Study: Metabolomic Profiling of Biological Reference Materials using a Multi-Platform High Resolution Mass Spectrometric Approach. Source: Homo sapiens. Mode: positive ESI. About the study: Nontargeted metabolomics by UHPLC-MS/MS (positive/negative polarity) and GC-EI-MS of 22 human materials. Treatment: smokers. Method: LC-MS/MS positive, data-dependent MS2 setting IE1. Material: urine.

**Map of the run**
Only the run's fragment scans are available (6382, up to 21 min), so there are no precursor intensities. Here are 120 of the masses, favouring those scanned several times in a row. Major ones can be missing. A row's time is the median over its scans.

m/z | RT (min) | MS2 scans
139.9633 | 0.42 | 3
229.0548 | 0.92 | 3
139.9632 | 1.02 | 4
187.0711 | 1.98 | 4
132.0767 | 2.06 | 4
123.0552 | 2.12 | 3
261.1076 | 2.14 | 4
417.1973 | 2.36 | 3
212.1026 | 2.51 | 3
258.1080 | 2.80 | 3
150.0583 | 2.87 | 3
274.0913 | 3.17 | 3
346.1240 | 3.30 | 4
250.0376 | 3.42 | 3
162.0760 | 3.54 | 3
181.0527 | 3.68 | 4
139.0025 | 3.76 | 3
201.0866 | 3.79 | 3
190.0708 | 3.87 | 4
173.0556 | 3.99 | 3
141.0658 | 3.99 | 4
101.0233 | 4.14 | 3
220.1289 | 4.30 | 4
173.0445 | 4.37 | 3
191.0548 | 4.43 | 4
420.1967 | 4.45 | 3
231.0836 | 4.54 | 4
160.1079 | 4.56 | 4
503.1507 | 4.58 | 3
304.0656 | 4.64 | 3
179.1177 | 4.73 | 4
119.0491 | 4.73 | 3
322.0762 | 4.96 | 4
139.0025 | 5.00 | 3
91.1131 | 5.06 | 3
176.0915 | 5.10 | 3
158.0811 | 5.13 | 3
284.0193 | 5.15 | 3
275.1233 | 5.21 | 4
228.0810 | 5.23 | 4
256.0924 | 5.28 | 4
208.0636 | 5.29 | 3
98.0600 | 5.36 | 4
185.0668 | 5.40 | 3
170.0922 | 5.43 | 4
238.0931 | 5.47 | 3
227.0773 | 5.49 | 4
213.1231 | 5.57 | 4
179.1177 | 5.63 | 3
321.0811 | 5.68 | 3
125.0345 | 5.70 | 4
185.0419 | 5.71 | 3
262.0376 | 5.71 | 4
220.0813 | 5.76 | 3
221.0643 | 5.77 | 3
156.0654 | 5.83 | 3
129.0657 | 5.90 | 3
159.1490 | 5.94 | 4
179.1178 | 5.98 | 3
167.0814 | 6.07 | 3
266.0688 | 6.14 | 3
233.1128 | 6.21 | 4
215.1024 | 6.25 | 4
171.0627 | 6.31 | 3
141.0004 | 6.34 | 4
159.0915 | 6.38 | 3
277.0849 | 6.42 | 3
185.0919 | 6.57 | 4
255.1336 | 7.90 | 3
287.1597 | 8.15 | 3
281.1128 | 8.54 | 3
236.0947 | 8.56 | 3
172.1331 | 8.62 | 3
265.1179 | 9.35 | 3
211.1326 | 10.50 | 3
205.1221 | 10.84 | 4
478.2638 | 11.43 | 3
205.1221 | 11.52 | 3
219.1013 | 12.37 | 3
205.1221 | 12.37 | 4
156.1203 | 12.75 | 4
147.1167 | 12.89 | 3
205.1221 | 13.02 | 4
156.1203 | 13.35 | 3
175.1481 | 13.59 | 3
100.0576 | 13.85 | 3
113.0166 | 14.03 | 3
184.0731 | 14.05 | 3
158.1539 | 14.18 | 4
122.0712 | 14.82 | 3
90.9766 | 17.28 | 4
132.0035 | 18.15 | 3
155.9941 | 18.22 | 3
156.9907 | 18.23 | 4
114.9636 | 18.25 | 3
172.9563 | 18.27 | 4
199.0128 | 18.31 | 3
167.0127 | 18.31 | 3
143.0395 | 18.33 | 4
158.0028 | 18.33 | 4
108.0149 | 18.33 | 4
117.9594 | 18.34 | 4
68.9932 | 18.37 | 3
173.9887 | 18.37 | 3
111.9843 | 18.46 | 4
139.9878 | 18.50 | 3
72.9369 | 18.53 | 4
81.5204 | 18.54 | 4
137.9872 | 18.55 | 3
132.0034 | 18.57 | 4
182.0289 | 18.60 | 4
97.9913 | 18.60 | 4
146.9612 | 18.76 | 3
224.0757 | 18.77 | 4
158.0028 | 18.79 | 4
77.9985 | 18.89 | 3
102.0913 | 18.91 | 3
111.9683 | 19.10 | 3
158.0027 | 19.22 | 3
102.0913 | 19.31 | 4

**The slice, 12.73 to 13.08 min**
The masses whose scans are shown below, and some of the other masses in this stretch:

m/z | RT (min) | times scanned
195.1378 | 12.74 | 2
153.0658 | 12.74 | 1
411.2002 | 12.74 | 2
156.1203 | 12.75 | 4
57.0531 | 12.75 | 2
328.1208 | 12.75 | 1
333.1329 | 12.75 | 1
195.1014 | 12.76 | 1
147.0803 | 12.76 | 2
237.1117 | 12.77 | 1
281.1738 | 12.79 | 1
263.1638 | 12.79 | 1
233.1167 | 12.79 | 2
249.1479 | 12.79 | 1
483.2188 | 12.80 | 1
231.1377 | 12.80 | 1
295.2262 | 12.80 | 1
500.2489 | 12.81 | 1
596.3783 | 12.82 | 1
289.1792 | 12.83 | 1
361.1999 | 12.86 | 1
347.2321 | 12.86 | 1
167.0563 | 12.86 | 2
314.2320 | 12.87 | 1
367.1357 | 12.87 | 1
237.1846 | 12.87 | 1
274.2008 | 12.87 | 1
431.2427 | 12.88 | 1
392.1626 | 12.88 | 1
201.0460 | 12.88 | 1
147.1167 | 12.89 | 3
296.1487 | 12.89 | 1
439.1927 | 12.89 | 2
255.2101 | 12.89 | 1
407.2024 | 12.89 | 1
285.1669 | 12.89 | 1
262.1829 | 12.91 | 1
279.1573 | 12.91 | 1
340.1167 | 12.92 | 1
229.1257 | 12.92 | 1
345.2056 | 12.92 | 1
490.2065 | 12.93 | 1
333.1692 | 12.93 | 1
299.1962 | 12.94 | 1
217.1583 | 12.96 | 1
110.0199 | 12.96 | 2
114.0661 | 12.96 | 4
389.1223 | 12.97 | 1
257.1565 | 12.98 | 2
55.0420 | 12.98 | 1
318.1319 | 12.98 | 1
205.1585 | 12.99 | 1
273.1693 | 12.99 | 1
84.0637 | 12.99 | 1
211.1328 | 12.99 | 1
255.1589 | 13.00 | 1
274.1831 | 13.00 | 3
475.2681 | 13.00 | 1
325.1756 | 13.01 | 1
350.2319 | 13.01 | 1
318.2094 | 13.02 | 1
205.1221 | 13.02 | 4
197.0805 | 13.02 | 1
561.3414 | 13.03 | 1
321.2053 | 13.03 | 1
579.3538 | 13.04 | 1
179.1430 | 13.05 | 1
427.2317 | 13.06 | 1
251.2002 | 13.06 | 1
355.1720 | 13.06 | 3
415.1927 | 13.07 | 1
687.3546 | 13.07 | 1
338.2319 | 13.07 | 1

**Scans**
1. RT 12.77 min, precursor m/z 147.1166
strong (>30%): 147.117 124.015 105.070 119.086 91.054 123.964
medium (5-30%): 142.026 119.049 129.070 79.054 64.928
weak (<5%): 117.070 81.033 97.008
The ion is C11H15+. A better scan would help confirm this. Confidence 0.98.
Fragment ions: 79.054 C6H7+ (loss of C5H8); 91.054 C7H7+ (loss of C4H8); 105.070 C8H9+ (loss of C3H6); 117.070 C9H9+ (loss of C2H6); 119.086 C9H11+ (loss of C2H4); 147.117 C11H15+ (precursor)

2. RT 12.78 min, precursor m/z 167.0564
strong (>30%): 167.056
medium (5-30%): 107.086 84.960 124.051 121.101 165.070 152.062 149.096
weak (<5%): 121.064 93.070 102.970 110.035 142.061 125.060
Likely formula C6H6N4O2 ([M+H]+, ion C6H7N4O2+).

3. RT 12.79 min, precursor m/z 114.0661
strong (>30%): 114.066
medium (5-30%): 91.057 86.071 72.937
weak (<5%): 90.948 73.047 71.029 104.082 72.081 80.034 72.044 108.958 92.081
Best ion formula, uncertain: C4H8N3O+. The call may need more than this one scan.

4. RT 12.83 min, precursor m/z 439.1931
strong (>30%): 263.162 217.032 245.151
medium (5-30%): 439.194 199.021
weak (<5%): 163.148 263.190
Likely formula C20H32O9 ([M+Na]+, ion C20H32NaO9+). Confidence 0.96.
Fragment ions: 199.021 C6H8NaO6+; 217.032 C6H10NaO7+; 245.151 C14H22NaO2+; 263.162 C14H24NaO3+; 439.194 C20H32NaO9+ (precursor)

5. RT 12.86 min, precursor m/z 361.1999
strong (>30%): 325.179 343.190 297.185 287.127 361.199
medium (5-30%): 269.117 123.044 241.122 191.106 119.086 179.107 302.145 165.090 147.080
The ion is C21H29O5+. Confidence 1.00.
Fragment ions: 119.086 C9H11+; 123.044 C7H7O2+; 147.080 C10H11O+; 165.090 C10H13O2+; 179.107 C11H15O2+; 191.106 C12H15O2+; 241.122 C16H17O2+; 287.127 C17H19O4+ (loss of C4H10O); 297.185 C20H25O2+ (loss of CH2O2 + H2O); 325.179 C21H25O3+ (loss of 2 H2O); 343.190 C21H27O4+ (loss of H2O); 361.199 C21H29O5+ (precursor)

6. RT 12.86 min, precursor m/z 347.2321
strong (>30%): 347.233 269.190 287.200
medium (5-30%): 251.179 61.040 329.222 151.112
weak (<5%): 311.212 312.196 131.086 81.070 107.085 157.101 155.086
Likely formula C20H30N2O3 ([M+H]+, ion C20H31N2O3+). Confidence 0.91. Likely class: Steroids and steroid derivatives.
Fragment ions: 81.070 C6H9+; 131.086 C10H11+; 151.112 C10H15O+; 251.179 C19H23+; 269.190 C19H25O+ (loss of CH6N2O2); 287.200 C19H27O2+ (loss of CH4N2O); 311.212 C20H27N2O+ (loss of 2 H2O); 312.196 C20H26NO2+ (loss of H2O + NH3); 329.222 C20H29N2O2+ (loss of H2O); 347.233 C20H31N2O3+ (precursor)
Chance of each structure for C20H30N2O3 [M+H]+: 15% CC12CC(O)C3C(CCC4=CC(NC(N)=O)CCC43C)C1CCC2=O; 85% something else

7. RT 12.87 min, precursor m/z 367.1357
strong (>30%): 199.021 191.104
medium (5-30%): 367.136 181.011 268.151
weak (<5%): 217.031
Likely formula C16H24O8 ([M+Na]+, ion C16H24NaO8+). Confidence 0.99. Likely class: Organooxygen compounds.
Fragment ions: 181.011 C6H6NaO5+; 191.104 C10H16NaO2+; 199.021 C6H8NaO6+; 367.136 C16H24NaO8+ (precursor)

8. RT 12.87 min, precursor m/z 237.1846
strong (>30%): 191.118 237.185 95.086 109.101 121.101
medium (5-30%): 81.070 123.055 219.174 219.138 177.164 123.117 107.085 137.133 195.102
The ion is C15H25O2+. Confidence 1.00.
Fragment ions: 81.070 C6H9+; 95.086 C7H11+; 107.085 C8H11+; 109.101 C8H13+; 121.101 C9H13+; 123.117 C9H15+; 137.133 C10H17+; 177.164 C13H21+ (loss of C2H4O2); 219.174 C15H23O+ (loss of H2O); 237.185 C15H25O2+ (precursor)

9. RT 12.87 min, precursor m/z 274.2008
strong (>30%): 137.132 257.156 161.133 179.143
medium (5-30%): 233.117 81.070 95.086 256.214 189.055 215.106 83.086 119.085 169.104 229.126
Best ion formula, uncertain: C14H28NO4+. Confidence 0.85.
Fragment ions: 81.070 C6H9+; 83.086 C6H11+; 95.086 C7H11+; 119.085 C9H11+; 137.132 C10H17+; 161.133 C12H17+; 179.143 C12H19O+

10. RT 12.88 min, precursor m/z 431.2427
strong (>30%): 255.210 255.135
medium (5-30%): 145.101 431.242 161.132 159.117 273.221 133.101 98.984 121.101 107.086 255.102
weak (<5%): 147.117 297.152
The ion is C25H35O6+. Confidence 0.98. Likely class: Steroids and steroid derivatives.
Fragment ions: 107.086 C8H11+; 121.101 C9H13+; 133.101 C10H13+; 145.101 C11H13+; 147.117 C11H15+; 159.117 C12H15+; 161.132 C12H17+; 255.102 C16H15O3+; 255.210 C19H27+; 273.221 C19H29O+; 431.242 C25H35O6+ (precursor)

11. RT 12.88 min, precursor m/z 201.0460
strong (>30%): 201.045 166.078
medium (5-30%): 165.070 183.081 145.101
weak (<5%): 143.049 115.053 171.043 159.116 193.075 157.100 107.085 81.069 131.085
Best ion formula, uncertain: C13H10Cl+. The call may need more than this one scan. Confidence 0.79.
Fragment ions: 115.053 C9H7+ (loss of C4H3Cl); 165.070 C13H9+ (loss of HCl); 166.078 C13H10+•; 201.045 C13H10Cl+ (precursor)
Chance of each structure for C13H11ClO [M+H-H2O]+: 39% 4-Chlorobenzhydrol, OC(c1ccccc1)c1ccc(Cl)cc1; 61% something else

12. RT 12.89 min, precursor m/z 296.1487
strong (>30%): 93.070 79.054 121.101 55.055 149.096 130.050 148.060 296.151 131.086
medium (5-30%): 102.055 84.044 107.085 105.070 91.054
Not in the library, but it fragments like FA 10:3 amide of glutamine offset by +0.9840 = +O -HN. Likely C15H21NO5, observed as [M+H]+. The link is tentative.
Fragment ions: 55.055 C4H7+; 79.054 C6H7+; 84.044 C4H6NO+; 91.054 C7H7+; 93.070 C7H9+; 102.055 C4H8NO2+; 105.070 C8H9+; 107.085 C8H11+; 121.101 C9H13+; 130.050 C5H8NO3+; 131.086 C10H11+; 148.060 C5H10NO4+; 149.096 C10H13O+; 296.151 C15H22NO5+ (precursor)

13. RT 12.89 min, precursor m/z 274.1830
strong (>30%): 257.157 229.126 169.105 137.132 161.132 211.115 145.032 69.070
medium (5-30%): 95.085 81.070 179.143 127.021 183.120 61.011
The ion is C14H28NO2S+. Confidence 0.93.
Fragment ions: 61.011 C2H5S+; 69.070 C5H9+; 81.070 C6H9+; 95.085 C7H11+; 127.021 C6H7OS+; 137.132 C10H17+; 145.032 C6H9O2S+; 161.132 C12H17+; 169.105 C10H17S+; 179.143 C12H19O+; 183.120 C11H19S+ (loss of C3H9NO2); 211.115 C12H19OS+; 229.126 C12H21O2S+ (loss of C2H7N); 257.157 C14H25O2S+ (loss of NH3)

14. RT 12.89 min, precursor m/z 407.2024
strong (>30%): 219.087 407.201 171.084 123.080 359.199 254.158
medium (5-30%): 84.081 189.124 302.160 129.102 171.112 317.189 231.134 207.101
Likely formula C18H34N2O4S2 ([M+H]+, ion C18H35N2O4S2+). Confidence 0.90. Likely class: Carboxylic acids and derivatives.
Fragment ions: 84.081 C5H10N+; 123.080 C8H11O+; 129.102 C6H13N2O+; 171.084 C9H15OS+; 189.124 C8H17N2O3+; 207.101 C12H15O3+; 219.087 C10H19OS2+; 231.134 C10H19N2O4+; 254.158 C14H24NOS+; 302.160 C15H28NOS2+; 317.189 C15H29N2O3S+ (loss of C3H6OS); 359.199 C17H31N2O4S+ (loss of CH4S); 407.201 C18H35N2O4S2+ (precursor)
Chance of each structure for C18H34N2O4S2 [M+H]+: 12% CSCCC(CCCCC(=O)NCCCCC(NC(C)=O)C(=O)O)SC (in silico); 88% something else

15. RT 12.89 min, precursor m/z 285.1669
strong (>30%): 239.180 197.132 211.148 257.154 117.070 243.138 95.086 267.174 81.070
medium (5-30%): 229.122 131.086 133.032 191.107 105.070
By mass alone: 131.086 C10H11+, 117.070 C9H9+, 105.070 C8H9+, 95.086 C7H11+, 81.070 C6H9+.

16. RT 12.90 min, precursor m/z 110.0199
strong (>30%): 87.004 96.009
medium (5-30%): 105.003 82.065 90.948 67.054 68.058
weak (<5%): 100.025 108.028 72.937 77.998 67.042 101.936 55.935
Likely inorganic or metal-containing ion. Confidence 0.92.

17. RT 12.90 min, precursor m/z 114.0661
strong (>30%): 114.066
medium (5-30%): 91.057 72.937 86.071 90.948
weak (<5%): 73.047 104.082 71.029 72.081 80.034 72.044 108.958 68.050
Best ion formula, uncertain: C4H8N3O+. The call may need more than this one scan.

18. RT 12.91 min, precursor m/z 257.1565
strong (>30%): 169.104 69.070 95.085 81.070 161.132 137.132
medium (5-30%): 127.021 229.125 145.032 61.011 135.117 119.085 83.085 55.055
Best ion formula, uncertain: C14H25O2S+. Confidence 0.72.
Fragment ions: 55.055 C4H7+; 61.011 C2H5S+; 69.070 C5H9+; 81.070 C6H9+; 83.085 C6H11+; 95.085 C7H11+; 119.085 C9H11+; 127.021 C6H7OS+; 135.117 C10H15+; 137.132 C10H17+; 145.032 C6H9O2S+; 161.132 C12H17+; 169.104 C10H17S+ (loss of C4H8O2); 229.125 C12H21O2S+ (loss of C2H4)

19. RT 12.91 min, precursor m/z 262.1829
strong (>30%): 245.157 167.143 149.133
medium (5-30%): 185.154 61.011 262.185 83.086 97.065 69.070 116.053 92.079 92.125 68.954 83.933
Best ion formula, uncertain: C13H28NO2S+. Confidence 0.66.
Fragment ions: 61.011 C2H5S+; 69.070 C5H9+; 83.086 C6H11+; 97.065 C6H9O+; 116.053 C5H10NS+; 149.133 C11H17+; 167.143 C11H19O+; 185.154 C11H21O2+ (loss of C2H7NS); 245.157 C13H25O2S+ (loss of NH3); 262.185 C13H28NO2S+ (precursor)

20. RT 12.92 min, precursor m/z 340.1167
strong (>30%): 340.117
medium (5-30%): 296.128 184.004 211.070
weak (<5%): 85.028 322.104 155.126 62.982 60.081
Neutral losses: CO2 to 296.128. By mass alone: 85.028 C4H5O2+, 60.081 C3H10N+.

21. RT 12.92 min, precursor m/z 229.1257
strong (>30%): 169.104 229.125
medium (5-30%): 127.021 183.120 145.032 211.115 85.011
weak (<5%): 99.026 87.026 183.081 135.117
The ion is C12H21O2S+. Confidence 1.00.
Fragment ions: 85.011 C4H5S+; 127.021 C6H7OS+; 145.032 C6H9O2S+ (loss of C6H12); 169.104 C10H17S+ (loss of C2H4O2); 183.120 C11H19S+ (loss of CH2O2); 211.115 C12H19OS+ (loss of H2O); 229.125 C12H21O2S+ (precursor)

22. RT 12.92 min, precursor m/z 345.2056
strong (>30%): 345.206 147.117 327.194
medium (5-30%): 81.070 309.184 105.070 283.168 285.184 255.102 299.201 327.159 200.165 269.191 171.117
The ion is C21H29O4+. Confidence 0.98.
Fragment ions: 81.070 C6H9+; 105.070 C8H9+; 147.117 C11H15+; 171.117 C13H15+; 283.168 C19H23O2+ (loss of C2H6O2); 285.184 C19H25O2+ (loss of C2H4O2); 299.201 C20H27O2+ (loss of CH2O2); 309.184 C21H25O2+ (loss of 2 H2O); 327.194 C21H27O3+ (loss of H2O); 345.206 C21H29O4+ (precursor)

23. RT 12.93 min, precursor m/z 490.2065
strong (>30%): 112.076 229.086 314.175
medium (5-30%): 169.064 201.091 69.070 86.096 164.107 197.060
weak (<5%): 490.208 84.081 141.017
Likely formula C25H31NO9 ([M+H]+, ion C25H32NO9+). Confidence 0.87. Likely class: Organooxygen compounds.
Fragment ions: 69.070 C5H9+; 84.081 C5H10N+; 86.096 C5H12N+; 112.076 C6H10NO+; 164.107 C10H14NO+; 169.064 C12H9O+; 197.060 C13H9O2+; 201.091 C13H13O2+; 229.086 C14H13O3+; 314.175 C19H24NO3+; 490.208 C25H32NO9+ (precursor)
Chance of each structure for C25H31NO9 [M+H]+: 15% COc1cc(C=CC=CC=CC(=O)N2CCCCC2)ccc1OC1OC(C(=O)O)C(O)C(O)C1O (in silico); 85% something else

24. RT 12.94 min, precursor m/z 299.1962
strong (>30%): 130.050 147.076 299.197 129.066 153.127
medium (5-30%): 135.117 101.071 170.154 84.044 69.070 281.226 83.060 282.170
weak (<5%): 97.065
The ion is C15H27N2O4+. Confidence 1.00.
Fragment ions: 69.070 C5H9+; 83.060 C4H7N2+; 84.044 C4H6NO+; 97.065 C6H9O+; 101.071 C4H9N2O+; 129.066 C5H9N2O2+; 130.050 C5H8NO3+; 135.117 C10H15+; 147.076 C5H11N2O3+; 153.127 C10H17O+; 170.154 C10H20NO+; 282.170 C15H24NO4+ (loss of NH3); 299.197 C15H27N2O4+ (precursor)

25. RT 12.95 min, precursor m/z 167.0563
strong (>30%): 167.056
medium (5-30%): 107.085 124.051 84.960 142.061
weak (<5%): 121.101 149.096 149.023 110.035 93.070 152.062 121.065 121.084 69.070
Likely formula C6H6N4O2 ([M+H]+, ion C6H7N4O2+).

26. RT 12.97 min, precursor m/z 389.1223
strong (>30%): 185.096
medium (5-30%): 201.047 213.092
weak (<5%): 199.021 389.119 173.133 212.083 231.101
Best ion formula, uncertain: C20H21O8+. Confidence 0.71.
Fragment ions: 185.096 C13H13O+; 213.092 C14H13O2+; 389.119 C20H21O8+ (precursor)
Chance of each structure: 26% Naproxen Glucuronide, COc1ccc2cc(C(C)C(=O)OC3OC(C(=O)O)C(O)C(O)C3O)ccc2c1 as [M+H-H2O]+; 19% COc1ccc2cc(C(C)C(=O)OCC(O)C3OC(=O)C(O)=C3O)ccc2c1 as [M+H]+; 55% something else

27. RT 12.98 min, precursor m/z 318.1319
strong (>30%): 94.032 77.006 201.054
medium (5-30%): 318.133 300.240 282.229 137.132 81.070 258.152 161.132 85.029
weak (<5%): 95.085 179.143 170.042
By mass alone: 161.132 C12H17+, 137.132 C10H17+, 85.029 C4H5O2+, 81.070 C6H9+.

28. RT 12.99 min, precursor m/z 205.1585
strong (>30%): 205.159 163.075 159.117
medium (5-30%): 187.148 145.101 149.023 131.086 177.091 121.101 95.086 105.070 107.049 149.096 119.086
The ion is C14H21O+. Confidence 1.00.
Fragment ions: 95.086 C7H11+; 105.070 C8H9+; 107.049 C7H7O+ (loss of C7H14); 119.086 C9H11+ (loss of C5H10O); 121.101 C9H13+ (loss of C5H8O); 131.086 C10H11+ (loss of C4H10O); 145.101 C11H13+ (loss of C3H8O); 149.096 C10H13O+ (loss of C4H8); 159.117 C12H15+ (loss of C2H6O); 187.148 C14H19+ (loss of H2O); 205.159 C14H21O+ (precursor)

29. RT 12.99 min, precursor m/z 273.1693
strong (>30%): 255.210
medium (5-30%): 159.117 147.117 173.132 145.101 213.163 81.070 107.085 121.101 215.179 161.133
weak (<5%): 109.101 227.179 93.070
The ion is C14H25O5+. Another ion of the same compound would help confirm this.

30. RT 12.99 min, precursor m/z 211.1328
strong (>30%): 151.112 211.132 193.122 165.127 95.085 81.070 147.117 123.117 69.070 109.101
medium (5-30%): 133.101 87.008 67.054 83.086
Neutral losses: H2O to 193.122, CH2O2 to 165.127, C2H4O2 to 151.112, CH2O2 + H2O to 147.117. By mass alone: 165.127 C11H17O+, 151.112 C10H15O+, 147.117 C11H15+, 133.101 C10H13+, 123.117 C9H15+, 109.101 C8H13+, 95.085 C7H11+, 87.008 C3H3O3+, 83.086 C6H11+, 81.070 C6H9+, 69.070 C5H9+, 67.054 C5H7+.

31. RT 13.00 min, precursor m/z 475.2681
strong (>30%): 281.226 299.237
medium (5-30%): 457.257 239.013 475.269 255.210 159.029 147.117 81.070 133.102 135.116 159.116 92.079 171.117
Best ion formula, uncertain: C27H39O7+. Confidence 0.84.
Fragment ions: 81.070 C6H9+; 133.102 C10H13+; 135.116 C10H15+; 147.117 C11H15+; 159.029 C6H7O5+; 159.116 C12H15+; 171.117 C13H15+; 255.210 C19H27+; 281.226 C21H29+; 299.237 C21H31O+; 457.257 C27H37O6+ (loss of H2O); 475.269 C27H39O7+ (precursor)

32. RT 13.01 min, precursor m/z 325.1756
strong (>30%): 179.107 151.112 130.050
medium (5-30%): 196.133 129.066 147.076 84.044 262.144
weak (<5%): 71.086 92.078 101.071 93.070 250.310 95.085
Likely formula C16H24N2O5 ([M+H]+, ion C16H25N2O5+). Confidence 0.95. Likely class: Carboxylic acids and derivatives.
Fragment ions: 71.086 C5H11+; 84.044 C4H6NO+; 129.066 C5H9N2O2+; 130.050 C5H8NO3+; 147.076 C5H11N2O3+; 151.112 C10H15O+; 179.107 C11H15O2+; 196.133 C11H18NO2+; 262.144 C15H20NO3+ (loss of CH5NO2)

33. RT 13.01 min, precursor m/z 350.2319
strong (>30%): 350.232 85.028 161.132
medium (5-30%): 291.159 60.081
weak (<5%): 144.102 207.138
The ion is C20H32NO4+. Confidence 1.00. Likely class: Fatty Acyls.
Fragment ions: 60.081 C3H10N+; 85.028 C4H5O2+; 161.132 C12H17+; 291.159 C17H23O4+ (loss of C3H9N); 350.232 C20H32NO4+ (precursor)

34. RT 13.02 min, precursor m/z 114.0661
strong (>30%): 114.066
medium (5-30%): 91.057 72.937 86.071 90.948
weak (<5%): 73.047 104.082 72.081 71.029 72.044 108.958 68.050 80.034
Best ion formula, uncertain: C4H8N3O+. The call may need more than this one scan.

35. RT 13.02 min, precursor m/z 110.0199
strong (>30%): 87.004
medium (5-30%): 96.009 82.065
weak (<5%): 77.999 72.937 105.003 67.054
Likely inorganic or metal-containing ion. Confidence 0.92.

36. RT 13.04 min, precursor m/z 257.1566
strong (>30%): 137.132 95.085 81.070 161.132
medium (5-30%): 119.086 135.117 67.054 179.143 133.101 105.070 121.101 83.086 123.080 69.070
Best ion formula, uncertain: C14H25O2S+. Confidence 0.70.
Fragment ions: 67.054 C5H7+; 69.070 C5H9+; 81.070 C6H9+; 83.086 C6H11+; 95.085 C7H11+; 105.070 C8H9+; 119.086 C9H11+; 121.101 C9H13+; 123.080 C8H11O+; 133.101 C10H13+; 135.117 C10H15+; 137.132 C10H17+; 161.132 C12H17+; 179.143 C12H19O+ (loss of C2H6OS)

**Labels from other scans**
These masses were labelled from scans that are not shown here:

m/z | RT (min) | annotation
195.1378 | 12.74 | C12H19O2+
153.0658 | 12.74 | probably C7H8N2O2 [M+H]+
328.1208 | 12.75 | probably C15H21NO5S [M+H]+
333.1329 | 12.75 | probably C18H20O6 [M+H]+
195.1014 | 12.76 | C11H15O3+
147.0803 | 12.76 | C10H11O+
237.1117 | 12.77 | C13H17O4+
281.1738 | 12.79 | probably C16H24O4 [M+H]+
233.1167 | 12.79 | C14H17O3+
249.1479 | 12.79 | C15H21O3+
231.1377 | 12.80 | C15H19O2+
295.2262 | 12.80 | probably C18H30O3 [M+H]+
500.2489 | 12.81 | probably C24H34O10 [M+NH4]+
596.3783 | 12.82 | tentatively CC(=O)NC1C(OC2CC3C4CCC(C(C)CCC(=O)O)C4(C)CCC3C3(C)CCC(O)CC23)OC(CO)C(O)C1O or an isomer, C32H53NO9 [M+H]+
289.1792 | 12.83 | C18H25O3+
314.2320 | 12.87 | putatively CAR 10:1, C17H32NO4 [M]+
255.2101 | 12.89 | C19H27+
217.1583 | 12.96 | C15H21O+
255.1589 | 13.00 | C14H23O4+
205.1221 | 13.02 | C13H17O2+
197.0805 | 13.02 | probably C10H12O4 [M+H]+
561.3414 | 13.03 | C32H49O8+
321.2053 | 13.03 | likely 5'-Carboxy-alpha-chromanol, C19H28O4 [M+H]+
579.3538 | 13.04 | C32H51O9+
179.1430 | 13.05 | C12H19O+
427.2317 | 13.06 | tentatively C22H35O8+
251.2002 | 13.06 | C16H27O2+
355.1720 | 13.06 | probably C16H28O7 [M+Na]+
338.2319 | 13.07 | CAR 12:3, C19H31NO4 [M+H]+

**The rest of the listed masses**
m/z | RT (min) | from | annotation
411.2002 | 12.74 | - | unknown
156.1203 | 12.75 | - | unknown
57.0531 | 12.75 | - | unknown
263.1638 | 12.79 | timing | probably [M+H-H2O]+ of the molecule that gives 281.1738 (C16H24O4)
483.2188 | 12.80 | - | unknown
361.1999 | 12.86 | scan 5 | C21H29O5+
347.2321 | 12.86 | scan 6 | probably C20H30N2O3 [M+H]+
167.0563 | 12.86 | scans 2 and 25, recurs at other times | probably C6H6N4O2 [M+H]+ (perhaps background, or a peak's tail)
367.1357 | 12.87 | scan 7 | probably C16H24O8 [M+Na]+
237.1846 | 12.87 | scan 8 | C15H25O2+
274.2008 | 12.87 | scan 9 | tentatively C14H28NO4+
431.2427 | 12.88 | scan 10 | C25H35O6+
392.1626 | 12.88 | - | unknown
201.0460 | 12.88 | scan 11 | tentatively C13H10Cl+
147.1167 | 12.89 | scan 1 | probably C11H15+
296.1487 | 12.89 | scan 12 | probably C15H21NO5 [M+H]+
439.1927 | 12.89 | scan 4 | probably C20H32O9 [M+Na]+
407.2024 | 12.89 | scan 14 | probably C18H34N2O4S2 [M+H]+
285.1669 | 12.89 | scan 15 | unknown
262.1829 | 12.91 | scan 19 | tentatively C13H28NO2S+
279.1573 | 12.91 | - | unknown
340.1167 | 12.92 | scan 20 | unknown
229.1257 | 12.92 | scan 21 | C12H21O2S+
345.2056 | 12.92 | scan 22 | C21H29O4+
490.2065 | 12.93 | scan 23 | probably C25H31NO9 [M+H]+
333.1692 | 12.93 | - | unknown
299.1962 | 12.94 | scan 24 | C15H27N2O4+
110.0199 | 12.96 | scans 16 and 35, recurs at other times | probably an inorganic or metal-containing ion (perhaps background, or a peak's tail)
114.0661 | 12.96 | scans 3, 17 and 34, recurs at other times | tentatively C4H8N3O+ (perhaps background, or a peak's tail)
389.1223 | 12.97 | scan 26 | tentatively C20H21O8+
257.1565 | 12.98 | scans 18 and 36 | tentatively C14H25O2S+
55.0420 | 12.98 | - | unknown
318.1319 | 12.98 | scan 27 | unknown
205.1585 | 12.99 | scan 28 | C14H21O+
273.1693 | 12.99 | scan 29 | probably C14H25O5+
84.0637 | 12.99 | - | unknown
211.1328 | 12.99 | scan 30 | unknown
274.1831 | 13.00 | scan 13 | C14H28NO2S+
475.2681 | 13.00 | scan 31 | tentatively C27H39O7+
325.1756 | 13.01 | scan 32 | probably C16H24N2O5 [M+H]+
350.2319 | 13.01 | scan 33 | C20H32NO4+
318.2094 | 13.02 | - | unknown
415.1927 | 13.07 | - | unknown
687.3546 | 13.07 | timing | probably [2M+Na]+ of the molecule that gives 355.1720 (C16H28O7)

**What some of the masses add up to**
- At 12.79 min, 2 masses probably come from one molecule, C16H24O4: 281.1738 [M+H]+ and 263.1638 [M+H-H2O]+.
- At 13.06 min, 2 masses probably come from one molecule, C16H28O7: 355.1720 [M+Na]+ and 687.3546 [2M+Na]+.